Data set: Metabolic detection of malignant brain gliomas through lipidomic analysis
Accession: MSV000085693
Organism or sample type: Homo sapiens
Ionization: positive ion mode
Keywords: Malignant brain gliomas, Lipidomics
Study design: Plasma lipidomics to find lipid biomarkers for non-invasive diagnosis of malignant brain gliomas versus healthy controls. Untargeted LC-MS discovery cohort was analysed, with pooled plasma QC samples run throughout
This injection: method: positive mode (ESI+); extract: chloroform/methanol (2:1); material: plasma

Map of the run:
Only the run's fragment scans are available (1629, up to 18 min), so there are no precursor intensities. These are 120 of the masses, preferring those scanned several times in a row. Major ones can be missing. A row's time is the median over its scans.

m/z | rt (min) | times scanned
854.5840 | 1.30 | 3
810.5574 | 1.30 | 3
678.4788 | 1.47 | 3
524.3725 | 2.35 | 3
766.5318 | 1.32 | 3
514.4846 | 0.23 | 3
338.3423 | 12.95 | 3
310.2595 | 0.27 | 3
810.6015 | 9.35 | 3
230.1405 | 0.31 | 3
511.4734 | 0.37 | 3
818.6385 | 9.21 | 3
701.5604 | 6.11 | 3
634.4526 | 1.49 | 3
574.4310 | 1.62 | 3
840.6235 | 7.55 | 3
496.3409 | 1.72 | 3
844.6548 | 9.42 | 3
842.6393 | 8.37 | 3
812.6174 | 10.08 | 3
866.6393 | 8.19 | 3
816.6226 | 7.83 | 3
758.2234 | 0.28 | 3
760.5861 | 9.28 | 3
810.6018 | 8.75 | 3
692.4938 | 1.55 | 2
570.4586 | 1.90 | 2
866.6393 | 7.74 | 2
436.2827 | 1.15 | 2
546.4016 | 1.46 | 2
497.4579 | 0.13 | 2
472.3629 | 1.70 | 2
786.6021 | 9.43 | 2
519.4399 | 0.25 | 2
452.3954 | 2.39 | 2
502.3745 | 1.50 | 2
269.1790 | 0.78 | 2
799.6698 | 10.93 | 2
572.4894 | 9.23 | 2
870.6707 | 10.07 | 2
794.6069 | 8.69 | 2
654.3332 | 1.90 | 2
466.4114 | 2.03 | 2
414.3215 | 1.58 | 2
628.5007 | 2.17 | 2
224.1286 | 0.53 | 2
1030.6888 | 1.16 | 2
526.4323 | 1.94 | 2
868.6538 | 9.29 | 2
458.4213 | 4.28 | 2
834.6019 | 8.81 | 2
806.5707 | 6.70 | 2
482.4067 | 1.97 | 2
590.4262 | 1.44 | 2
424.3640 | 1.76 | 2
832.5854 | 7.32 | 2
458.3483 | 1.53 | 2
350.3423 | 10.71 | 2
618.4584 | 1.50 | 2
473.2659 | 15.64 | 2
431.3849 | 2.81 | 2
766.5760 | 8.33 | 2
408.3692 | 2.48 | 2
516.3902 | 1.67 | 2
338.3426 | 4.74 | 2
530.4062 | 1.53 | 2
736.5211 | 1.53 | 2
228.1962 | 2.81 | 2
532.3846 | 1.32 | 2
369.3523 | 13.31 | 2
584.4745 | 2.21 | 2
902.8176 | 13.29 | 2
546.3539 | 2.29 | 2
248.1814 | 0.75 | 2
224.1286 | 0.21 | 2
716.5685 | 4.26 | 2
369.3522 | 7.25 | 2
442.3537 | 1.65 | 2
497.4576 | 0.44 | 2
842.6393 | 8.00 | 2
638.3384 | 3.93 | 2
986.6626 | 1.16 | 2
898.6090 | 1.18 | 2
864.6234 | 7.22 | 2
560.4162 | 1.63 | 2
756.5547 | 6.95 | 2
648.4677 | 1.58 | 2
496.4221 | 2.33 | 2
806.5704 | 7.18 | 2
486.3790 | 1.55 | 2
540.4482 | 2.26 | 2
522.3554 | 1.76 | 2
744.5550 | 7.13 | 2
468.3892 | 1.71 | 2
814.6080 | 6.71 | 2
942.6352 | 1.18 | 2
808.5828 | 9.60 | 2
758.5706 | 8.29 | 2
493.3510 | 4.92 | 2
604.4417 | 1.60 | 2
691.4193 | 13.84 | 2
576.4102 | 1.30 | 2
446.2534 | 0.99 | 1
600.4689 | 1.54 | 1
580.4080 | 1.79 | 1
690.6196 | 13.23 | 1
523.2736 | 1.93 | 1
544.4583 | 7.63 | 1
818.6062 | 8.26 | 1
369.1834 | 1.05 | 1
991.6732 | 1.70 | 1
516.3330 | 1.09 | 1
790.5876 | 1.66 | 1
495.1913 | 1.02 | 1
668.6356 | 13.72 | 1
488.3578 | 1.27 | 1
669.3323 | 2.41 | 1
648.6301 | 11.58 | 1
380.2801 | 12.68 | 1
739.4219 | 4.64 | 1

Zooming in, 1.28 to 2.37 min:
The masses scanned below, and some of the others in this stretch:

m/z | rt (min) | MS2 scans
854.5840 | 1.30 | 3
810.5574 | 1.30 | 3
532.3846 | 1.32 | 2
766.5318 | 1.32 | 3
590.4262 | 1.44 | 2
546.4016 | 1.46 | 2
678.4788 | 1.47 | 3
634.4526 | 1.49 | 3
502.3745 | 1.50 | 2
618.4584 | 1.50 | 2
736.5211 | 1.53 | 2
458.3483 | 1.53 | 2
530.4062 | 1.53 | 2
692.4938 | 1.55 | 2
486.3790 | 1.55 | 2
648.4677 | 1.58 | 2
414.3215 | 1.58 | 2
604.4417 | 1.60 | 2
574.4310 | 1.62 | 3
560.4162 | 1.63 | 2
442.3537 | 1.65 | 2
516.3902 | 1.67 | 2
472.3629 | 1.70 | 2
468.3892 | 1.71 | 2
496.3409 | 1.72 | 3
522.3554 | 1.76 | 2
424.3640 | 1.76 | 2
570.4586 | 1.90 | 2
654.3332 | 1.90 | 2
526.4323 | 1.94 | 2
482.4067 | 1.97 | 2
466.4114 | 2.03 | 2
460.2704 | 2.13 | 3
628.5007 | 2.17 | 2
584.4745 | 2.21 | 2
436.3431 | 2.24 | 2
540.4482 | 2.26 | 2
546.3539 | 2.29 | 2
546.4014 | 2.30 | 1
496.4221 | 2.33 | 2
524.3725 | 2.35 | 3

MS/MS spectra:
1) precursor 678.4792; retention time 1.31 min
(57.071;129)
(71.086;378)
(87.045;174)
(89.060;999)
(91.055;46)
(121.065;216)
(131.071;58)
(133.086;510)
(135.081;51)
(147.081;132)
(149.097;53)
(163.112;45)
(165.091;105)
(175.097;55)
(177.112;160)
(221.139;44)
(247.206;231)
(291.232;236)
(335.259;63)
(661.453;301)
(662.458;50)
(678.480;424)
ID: Ion C35H68NO11+, likely [M+NH4]+ of C35H64O11; structure open. Confidence 0.96. Likely class: Phenol ethers.
Peaks:
- 678.480 precursor
- 661.453 C35H65O11+ loss of NH3
- 335.259 C21H35O3+
- 291.232 C19H31O2+
- 247.206 C17H27O+
- 221.139 C10H21O5+
- 177.112 C8H17O4+
- 175.097 C8H15O4+
- 165.091 C10H13O2+
- 163.112 C11H15O+
- 149.097 C10H13O+
- 147.081 C10H11O+
- 135.081 C9H11O+
- 133.086 C6H13O3+
- 131.071 C6H11O3+
- 121.065 C8H9O+
- 91.055 C7H7+
- 89.060 C4H9O2+
- 87.045 C4H7O2+
- 71.086 C5H11+
- 57.071 C4H9+
Ranked candidates for C35H64O11 [M+NH4]+:
- CCCCCCCCCc1ccc(OCCOCCOCCOCCOCCOCCOCCOCCOCCOCCO)cc1: 0.29
- CCCCCCC(C)(C)c1ccc(OCCOCCOCCOCCOCCOCCOCCOCCOCCOCCO)cc1: 0.14
- CC(C)C(C)CC(C)(C)c1ccc(OCCOCCOCCOCCOCCOCCOCCOCCOCCOCCO)cc1: 0.06
- CC(C)CCCCCCc1ccc(OCCOCCOCCOCCOCCOCCOCCOCCOCCOCCO)cc1: 0.03
- something else: 0.48

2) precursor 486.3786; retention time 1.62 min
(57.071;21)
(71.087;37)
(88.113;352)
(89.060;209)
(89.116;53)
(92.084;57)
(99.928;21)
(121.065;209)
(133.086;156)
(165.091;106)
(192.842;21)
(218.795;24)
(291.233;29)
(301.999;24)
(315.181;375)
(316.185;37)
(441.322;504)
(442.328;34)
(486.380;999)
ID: Tentative composition C27H52NO6+. Confidence 0.70.
Peaks:
- 486.380 precursor
- 441.322 C25H45O6+ loss of C2H7N
- 315.181 C16H27O6+ loss of C11H25N
- 165.091 C10H13O2+
- 121.065 C8H9O+
- 71.087 C5H11+
- 57.071 C4H9+

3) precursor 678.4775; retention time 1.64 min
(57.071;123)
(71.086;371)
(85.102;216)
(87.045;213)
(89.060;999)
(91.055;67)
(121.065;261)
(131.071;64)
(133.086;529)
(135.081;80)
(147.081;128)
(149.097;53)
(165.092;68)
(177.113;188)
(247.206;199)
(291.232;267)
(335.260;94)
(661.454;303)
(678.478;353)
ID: Ion C35H68NO11+, likely [M+NH4]+ of C35H64O11; structure open. Confidence 0.97. Likely class: Phenol ethers.
Peaks:
- 678.478 precursor
- 661.454 C35H65O11+ loss of NH3
- 335.260 C21H35O3+
- 291.232 C19H31O2+
- 177.113 C8H17O4+
- 165.092 C10H13O2+
- 149.097 C10H13O+
- 147.081 C10H11O+
- 135.081 C9H11O+
- 133.086 C6H13O3+
- 131.071 C6H11O3+
- 121.065 C8H9O+
- 91.055 C7H7+
- 89.060 C4H9O2+
- 87.045 C4H7O2+
- 85.102 C6H13+
- 71.086 C5H11+
- 57.071 C4H9+
Ranked candidates for C35H64O11 [M+NH4]+:
- CCCCCCCCCc1ccc(OCCOCCOCCOCCOCCOCCOCCOCCOCCOCCO)cc1: 0.29
- CCCCCCC(C)(C)c1ccc(OCCOCCOCCOCCOCCOCCOCCOCCOCCOCCO)cc1: 0.14
- CC(C)C(C)CC(C)(C)c1ccc(OCCOCCOCCOCCOCCOCCOCCOCCOCCOCCO)cc1: 0.06
- CC(C)CCCCCCc1ccc(OCCOCCOCCOCCOCCOCCOCCOCCOCCOCCO)cc1: 0.03
- something else: 0.48

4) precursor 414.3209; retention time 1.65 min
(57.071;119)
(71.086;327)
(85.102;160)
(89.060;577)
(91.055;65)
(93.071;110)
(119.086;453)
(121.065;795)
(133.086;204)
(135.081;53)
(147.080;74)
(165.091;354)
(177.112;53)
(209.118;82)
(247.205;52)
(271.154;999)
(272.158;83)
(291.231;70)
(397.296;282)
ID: Composition C23H44NO5+; not identified further. Confidence 1.00.
Peaks:
- 397.296 C23H41O5+ loss of NH3
- 209.118 C12H17O3+
- 165.091 C10H13O2+
- 147.080 C10H11O+
- 135.081 C9H11O+
- 121.065 C8H9O+
- 119.086 C9H11+
- 93.071 C7H9+
- 91.055 C7H7+
- 85.102 C6H13+
- 71.086 C5H11+
- 57.071 C4H9+

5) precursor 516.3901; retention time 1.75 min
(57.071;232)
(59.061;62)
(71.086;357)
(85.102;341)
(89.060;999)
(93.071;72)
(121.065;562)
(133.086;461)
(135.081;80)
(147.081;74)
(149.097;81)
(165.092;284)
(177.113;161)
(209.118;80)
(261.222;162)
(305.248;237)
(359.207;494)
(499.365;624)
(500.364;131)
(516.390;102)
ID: Tentatively CCCCCCCCCCc1ccc(OCCOCCOCCOCCOCCOCCO)cc1 or a related isomer (C28H50O7, [M+NH4]+). Confidence 0.52.
Peaks:
- 516.390 precursor
- 499.365 C28H51O7+ loss of NH3
- 261.222 C18H29O+
- 209.118 C12H17O3+
- 165.092 C10H13O2+
- 149.097 C10H13O+
- 147.081 C10H11O+
- 135.081 C9H11O+
- 121.065 C8H9O+
- 93.071 C7H9+
- 85.102 C6H13+
- 71.086 C5H11+
- 57.071 C4H9+
Ranked candidates for C28H50O7 [M+NH4]+:
- CCCCCCCCCCc1ccc(OCCOCCOCCOCCOCCOCCO)cc1: 0.30
- CCCCCCCC(C)(C)c1ccc(OCCOCCOCCOCCOCCOCCO)cc1 (in silico): 0.03
- something else: 0.67

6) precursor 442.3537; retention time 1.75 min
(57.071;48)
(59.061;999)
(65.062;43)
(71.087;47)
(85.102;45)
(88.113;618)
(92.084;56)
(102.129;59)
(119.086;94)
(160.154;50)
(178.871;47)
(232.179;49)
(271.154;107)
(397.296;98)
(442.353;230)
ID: Composition C25H48NO5+; not identified further. A better scan would help confirm this. Some main peaks are unassigned, so the spectrum may be mixed.

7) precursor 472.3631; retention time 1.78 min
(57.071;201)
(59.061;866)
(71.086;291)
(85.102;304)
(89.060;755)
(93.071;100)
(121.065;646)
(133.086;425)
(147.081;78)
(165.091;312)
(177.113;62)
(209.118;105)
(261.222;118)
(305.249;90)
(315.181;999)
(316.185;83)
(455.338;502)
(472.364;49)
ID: Ion C26H50NO6+, likely [M+NH4]+ of C26H46O6; structure open. Confidence 0.74.
Peaks:
- 472.364 precursor
- 455.338 C26H47O6+ loss of NH3
- 315.181 C16H27O6+ loss of C10H23N
- 209.118 C12H17O3+
- 165.091 C10H13O2+
- 147.081 C10H11O+
- 121.065 C8H9O+
- 93.071 C7H9+
- 85.102 C6H13+
- 71.086 C5H11+
- 57.071 C4H9+

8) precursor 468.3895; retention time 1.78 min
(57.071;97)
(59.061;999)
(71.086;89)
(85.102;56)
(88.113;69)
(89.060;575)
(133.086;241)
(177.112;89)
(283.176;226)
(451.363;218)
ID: Ion C24H54NO7+, likely [M+NH4]+ of C24H50O7; structure open. Confidence 0.95. Likely class: Organooxygen compounds.
Peaks:
- 451.363 C24H51O7+ loss of NH3
- 283.176 C12H27O7+ loss of C12H27N
- 85.102 C6H13+
- 71.086 C5H11+
- 57.071 C4H9+
Ranked candidates for C24H50O7 [M+NH4]+:
- Hexaethylene glycol monododecyl ether, CCCCCCCCCCCCOCCOCCOCCOCCOCCOCCO: 0.18
- CCCCCCCCCCC(C)OCCOCCOCCOCCOCCOCCO (in silico): 0.05
- CC(C)CC(C)CC(CC(C)C)OCCOCCOCCOCCOCCOCCO: 0.04
- something else: 0.73

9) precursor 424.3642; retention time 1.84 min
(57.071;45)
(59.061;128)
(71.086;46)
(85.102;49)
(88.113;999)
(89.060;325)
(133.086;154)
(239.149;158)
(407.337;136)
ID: Tentative composition C22H50NO6+. Confidence 0.86. Likely class: Organooxygen compounds.
Peaks:
- 407.337 C22H47O6+ loss of NH3
- 239.149 C10H23O6+ loss of C12H27N
- 85.102 C6H13+
- 71.086 C5H11+
- 57.071 C4H9+

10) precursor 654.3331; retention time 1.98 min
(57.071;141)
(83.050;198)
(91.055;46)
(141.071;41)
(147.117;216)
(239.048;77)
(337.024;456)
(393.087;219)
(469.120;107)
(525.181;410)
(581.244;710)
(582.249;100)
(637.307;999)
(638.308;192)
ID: Tentatively CC(C)(C)c1ccc(OP2(=O)OCC3(CO2)COP(=O)(Oc2ccc(C(C)(C)C)cc2C(C)(C)C)OC3)c(C(C)(C)C)c1 (C33H50O8P2, [M+NH4]+). Confidence 0.65. Likely class: Organic phosphoric acids and derivatives.
Peaks:
- 637.307 C33H51O8P2+ loss of NH3
- 581.244 C29H43O8P2+ loss of C4H11N
- 525.181 C25H35O8P2+ loss of C8H19N
- 469.120 C21H27O8P2+ loss of C12H27N
- 393.087 C15H23O8P2+
- 337.024 C11H15O8P2+
- 239.048 C11H12O4P+
- 147.117 C11H15+
- 141.071 C11H9+
- 91.055 C7H7+
- 83.050 C5H7O+
- 57.071 C4H9+
Ranked candidates for C33H50O8P2 [M+NH4]+:
- CC(C)(C)c1ccc(OP2(=O)OCC3(CO2)COP(=O)(Oc2ccc(C(C)(C)C)cc2C(C)(C)C)OC3)c(C(C)(C)C)c1: 0.65
- something else: 0.35

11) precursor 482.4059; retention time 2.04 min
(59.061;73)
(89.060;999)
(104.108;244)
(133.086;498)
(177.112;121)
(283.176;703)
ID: Tentative composition C25H56NO7+. Confidence 0.76.
Peaks:
- 283.176 C12H27O7+ loss of C13H29N

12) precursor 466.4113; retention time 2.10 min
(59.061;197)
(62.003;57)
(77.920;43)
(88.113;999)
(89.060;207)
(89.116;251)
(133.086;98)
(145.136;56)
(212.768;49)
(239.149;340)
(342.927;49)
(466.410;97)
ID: Tentative composition C25H56NO6+. A better scan would help confirm this. Confidence 0.84.
Peaks:
- 466.410 precursor
- 239.149 C10H23O6+

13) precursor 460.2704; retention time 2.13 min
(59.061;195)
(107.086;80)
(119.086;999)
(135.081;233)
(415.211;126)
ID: Formula candidates: C26H38NO6+ 0.72. If C26H38NO6+: fragments: 135.081 C9H11O+, 119.086 C9H11+, 107.086 C8H11+. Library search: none.

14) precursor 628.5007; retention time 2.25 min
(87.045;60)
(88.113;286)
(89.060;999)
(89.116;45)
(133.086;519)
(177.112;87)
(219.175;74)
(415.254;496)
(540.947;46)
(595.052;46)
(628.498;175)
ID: Tentative composition C32H70NO10+. Confidence 0.64.
Peaks:
- 628.498 precursor
- 415.254 C18H39O10+
- 219.175 C15H23O+
- 177.112 C8H17O4+
- 133.086 C6H13O3+
- 89.060 C4H9O2+
- 87.045 C4H7O2+

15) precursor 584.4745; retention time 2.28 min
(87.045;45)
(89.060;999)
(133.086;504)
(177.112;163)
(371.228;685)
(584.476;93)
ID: Tentatively CCCCCCCCCCCCCCOCCOCCOCCOCCOCCOCCOCCOCCO or a related isomer (C30H62O9, [M+NH4]+). Confidence 0.59. Likely class: Organooxygen compounds.
Peaks:
- 584.476 precursor
- 371.228 C16H35O9+
- 177.112 C8H17O4+
- 133.086 C6H13O3+
- 89.060 C4H9O2+
- 87.045 C4H7O2+

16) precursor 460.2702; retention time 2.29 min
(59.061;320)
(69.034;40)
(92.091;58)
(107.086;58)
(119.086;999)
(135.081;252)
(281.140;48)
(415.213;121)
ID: Mass differences fit C2H7N to 415.213. Small ions: 135.081 C9H11O+, 119.086 C9H11+, 107.086 C8H11+, 59.061 C2H7N2+. No confident formula. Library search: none.

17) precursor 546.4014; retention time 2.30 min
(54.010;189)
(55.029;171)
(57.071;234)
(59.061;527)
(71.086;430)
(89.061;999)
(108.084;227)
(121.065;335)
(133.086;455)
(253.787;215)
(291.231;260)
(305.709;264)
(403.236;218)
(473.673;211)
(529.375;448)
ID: Small ions: 121.065 C8H9O+, 89.061 C4H9O2+, 71.086 C5H11+, 57.071 C4H9+. Possible markers: 89.061 (polyethylene glycol unit). No confident formula. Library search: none.

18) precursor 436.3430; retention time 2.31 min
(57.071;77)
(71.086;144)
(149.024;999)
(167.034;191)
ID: Ion C26H46NO4+, likely [M+NH4]+ of C26H42O4; structure open. Confidence 0.92. Likely class: Benzene and substituted derivatives.
Peaks:
- 167.034 C8H7O4+
- 149.024 C8H5O3+
- 71.086 C5H11+
- 57.071 C4H9+
Ranked candidates for C26H42O4 [M+NH4]+:
- Dinonyl phthalate, CCCCCCCCCOC(=O)c1ccccc1C(=O)OCCCCCCCCC: 0.11
- Octyl decyl phthalate, CCCCCCCCCCOC(=O)c1ccccc1C(=O)OCCCCCCCC: 0.05
- 1-O-heptyl 2-O-undecyl benzene-1,2-dicarboxylate, CCCCCCCCCCCOC(=O)c1ccccc1C(=O)OCCCCCCC: 0.04
- bis(2-ethylheptyl) benzene-1,2-dicarboxylate, CCCCCC(CC)COC(=O)c1ccccc1C(=O)OCC(CC)CCCCC: 0.03
- something else: 0.77

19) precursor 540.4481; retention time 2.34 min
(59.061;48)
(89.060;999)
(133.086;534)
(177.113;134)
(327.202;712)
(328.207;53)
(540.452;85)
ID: Tentatively CCCCCCCCCCCCCCOCCOCCOCCOCCOCCOCCOCCO or a related isomer (C28H58O8, [M+NH4]+). Confidence 0.61. Likely class: Organooxygen compounds.
Peaks:
- 540.452 precursor
- 327.202 C14H31O8+

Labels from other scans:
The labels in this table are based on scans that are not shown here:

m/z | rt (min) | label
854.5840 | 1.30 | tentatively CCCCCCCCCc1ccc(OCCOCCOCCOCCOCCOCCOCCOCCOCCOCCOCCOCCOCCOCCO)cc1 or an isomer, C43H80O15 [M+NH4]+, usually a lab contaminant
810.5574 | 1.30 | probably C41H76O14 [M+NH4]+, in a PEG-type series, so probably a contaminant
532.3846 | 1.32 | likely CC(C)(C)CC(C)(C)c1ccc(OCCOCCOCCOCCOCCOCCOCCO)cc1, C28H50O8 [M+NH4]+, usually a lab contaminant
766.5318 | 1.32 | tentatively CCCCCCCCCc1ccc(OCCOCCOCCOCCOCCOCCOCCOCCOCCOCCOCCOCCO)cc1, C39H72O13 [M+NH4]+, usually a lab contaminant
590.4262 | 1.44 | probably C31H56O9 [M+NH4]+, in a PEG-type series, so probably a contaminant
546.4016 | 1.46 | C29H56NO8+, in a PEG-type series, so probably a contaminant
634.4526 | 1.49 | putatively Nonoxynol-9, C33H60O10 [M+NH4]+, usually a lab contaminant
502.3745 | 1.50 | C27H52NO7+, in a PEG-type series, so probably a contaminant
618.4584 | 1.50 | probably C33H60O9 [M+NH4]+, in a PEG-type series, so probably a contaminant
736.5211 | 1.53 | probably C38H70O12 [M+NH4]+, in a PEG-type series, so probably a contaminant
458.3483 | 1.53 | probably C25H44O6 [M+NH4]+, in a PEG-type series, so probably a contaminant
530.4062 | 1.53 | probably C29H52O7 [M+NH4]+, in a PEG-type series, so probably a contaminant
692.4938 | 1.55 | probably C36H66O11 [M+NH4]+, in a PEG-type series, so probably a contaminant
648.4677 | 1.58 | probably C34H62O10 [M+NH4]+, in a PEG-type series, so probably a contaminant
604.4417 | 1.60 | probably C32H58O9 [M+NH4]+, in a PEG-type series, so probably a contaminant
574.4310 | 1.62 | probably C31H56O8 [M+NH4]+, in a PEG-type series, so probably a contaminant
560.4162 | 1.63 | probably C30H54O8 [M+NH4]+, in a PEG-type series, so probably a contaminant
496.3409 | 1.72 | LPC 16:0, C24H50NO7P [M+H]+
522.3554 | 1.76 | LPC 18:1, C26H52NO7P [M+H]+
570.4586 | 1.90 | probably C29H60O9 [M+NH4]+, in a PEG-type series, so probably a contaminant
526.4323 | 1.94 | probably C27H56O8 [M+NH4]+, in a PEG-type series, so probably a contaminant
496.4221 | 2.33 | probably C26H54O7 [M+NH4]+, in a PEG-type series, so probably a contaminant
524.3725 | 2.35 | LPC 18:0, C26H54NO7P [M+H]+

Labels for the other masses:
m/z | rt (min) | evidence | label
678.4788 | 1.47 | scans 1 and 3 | probably C35H64O11 [M+NH4]+, in a PEG-type series, so probably a contaminant
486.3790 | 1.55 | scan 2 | tentatively C27H52NO6+, in a PEG-type series, so probably a contaminant
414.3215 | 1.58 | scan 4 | C23H44NO5+, in a PEG-type series, so probably a contaminant
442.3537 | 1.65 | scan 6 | probably C25H48NO5+ (the spectrum may be mixed), in a PEG-type series, so probably a contaminant
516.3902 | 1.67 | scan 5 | tentatively CCCCCCCCCCc1ccc(OCCOCCOCCOCCOCCOCCO)cc1 or an isomer, C28H50O7 [M+NH4]+, usually a lab contaminant
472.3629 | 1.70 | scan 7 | probably C26H46O6 [M+NH4]+, in a PEG-type series, so probably a contaminant
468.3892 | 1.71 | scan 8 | probably C24H50O7 [M+NH4]+, in a PEG-type series, so probably a contaminant
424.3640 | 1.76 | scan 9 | tentatively C22H50NO6+, in a PEG-type series, so probably a contaminant
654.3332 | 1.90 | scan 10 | tentatively CC(C)(C)c1ccc(OP2(=O)OCC3(CO2)COP(=O)(Oc2ccc(C(C)(C)C)cc2C(C)(C)C)OC3)c(C(C)(C)C)c1, C33H50O8P2 [M+NH4]+, usually a lab contaminant
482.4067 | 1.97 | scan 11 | tentatively C25H56NO7+, in a PEG-type series, so probably a contaminant
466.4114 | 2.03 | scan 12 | tentatively C25H56NO6+, in a PEG-type series, so probably a contaminant
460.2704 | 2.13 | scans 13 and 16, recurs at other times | unlabelled (perhaps background, or a peak's tail)
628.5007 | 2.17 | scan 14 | tentatively C32H70NO10+, in a PEG-type series, so probably a contaminant
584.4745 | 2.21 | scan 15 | tentatively CCCCCCCCCCCCCCOCCOCCOCCOCCOCCOCCOCCOCCO or an isomer, C30H62O9 [M+NH4]+, usually a lab contaminant
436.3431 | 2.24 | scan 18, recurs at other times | probably C26H42O4 [M+NH4]+ (perhaps background, or a peak's tail)
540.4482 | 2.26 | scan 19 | tentatively CCCCCCCCCCCCCCOCCOCCOCCOCCOCCOCCOCCO or an isomer, C28H58O8 [M+NH4]+, usually a lab contaminant
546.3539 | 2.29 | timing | probably [M+Na]+ of the molecule that gives 524.3725 (LPC 18:0)
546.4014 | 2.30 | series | likely an ethoxylated polymer, one of a series 44.026 Da apart in neutral mass

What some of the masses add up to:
- At 2.35 min, 2 masses probably come from one molecule, LPC 18:0 (C26H54NO7P): 524.3725 [M+H]+ and 546.3539 [M+Na]+.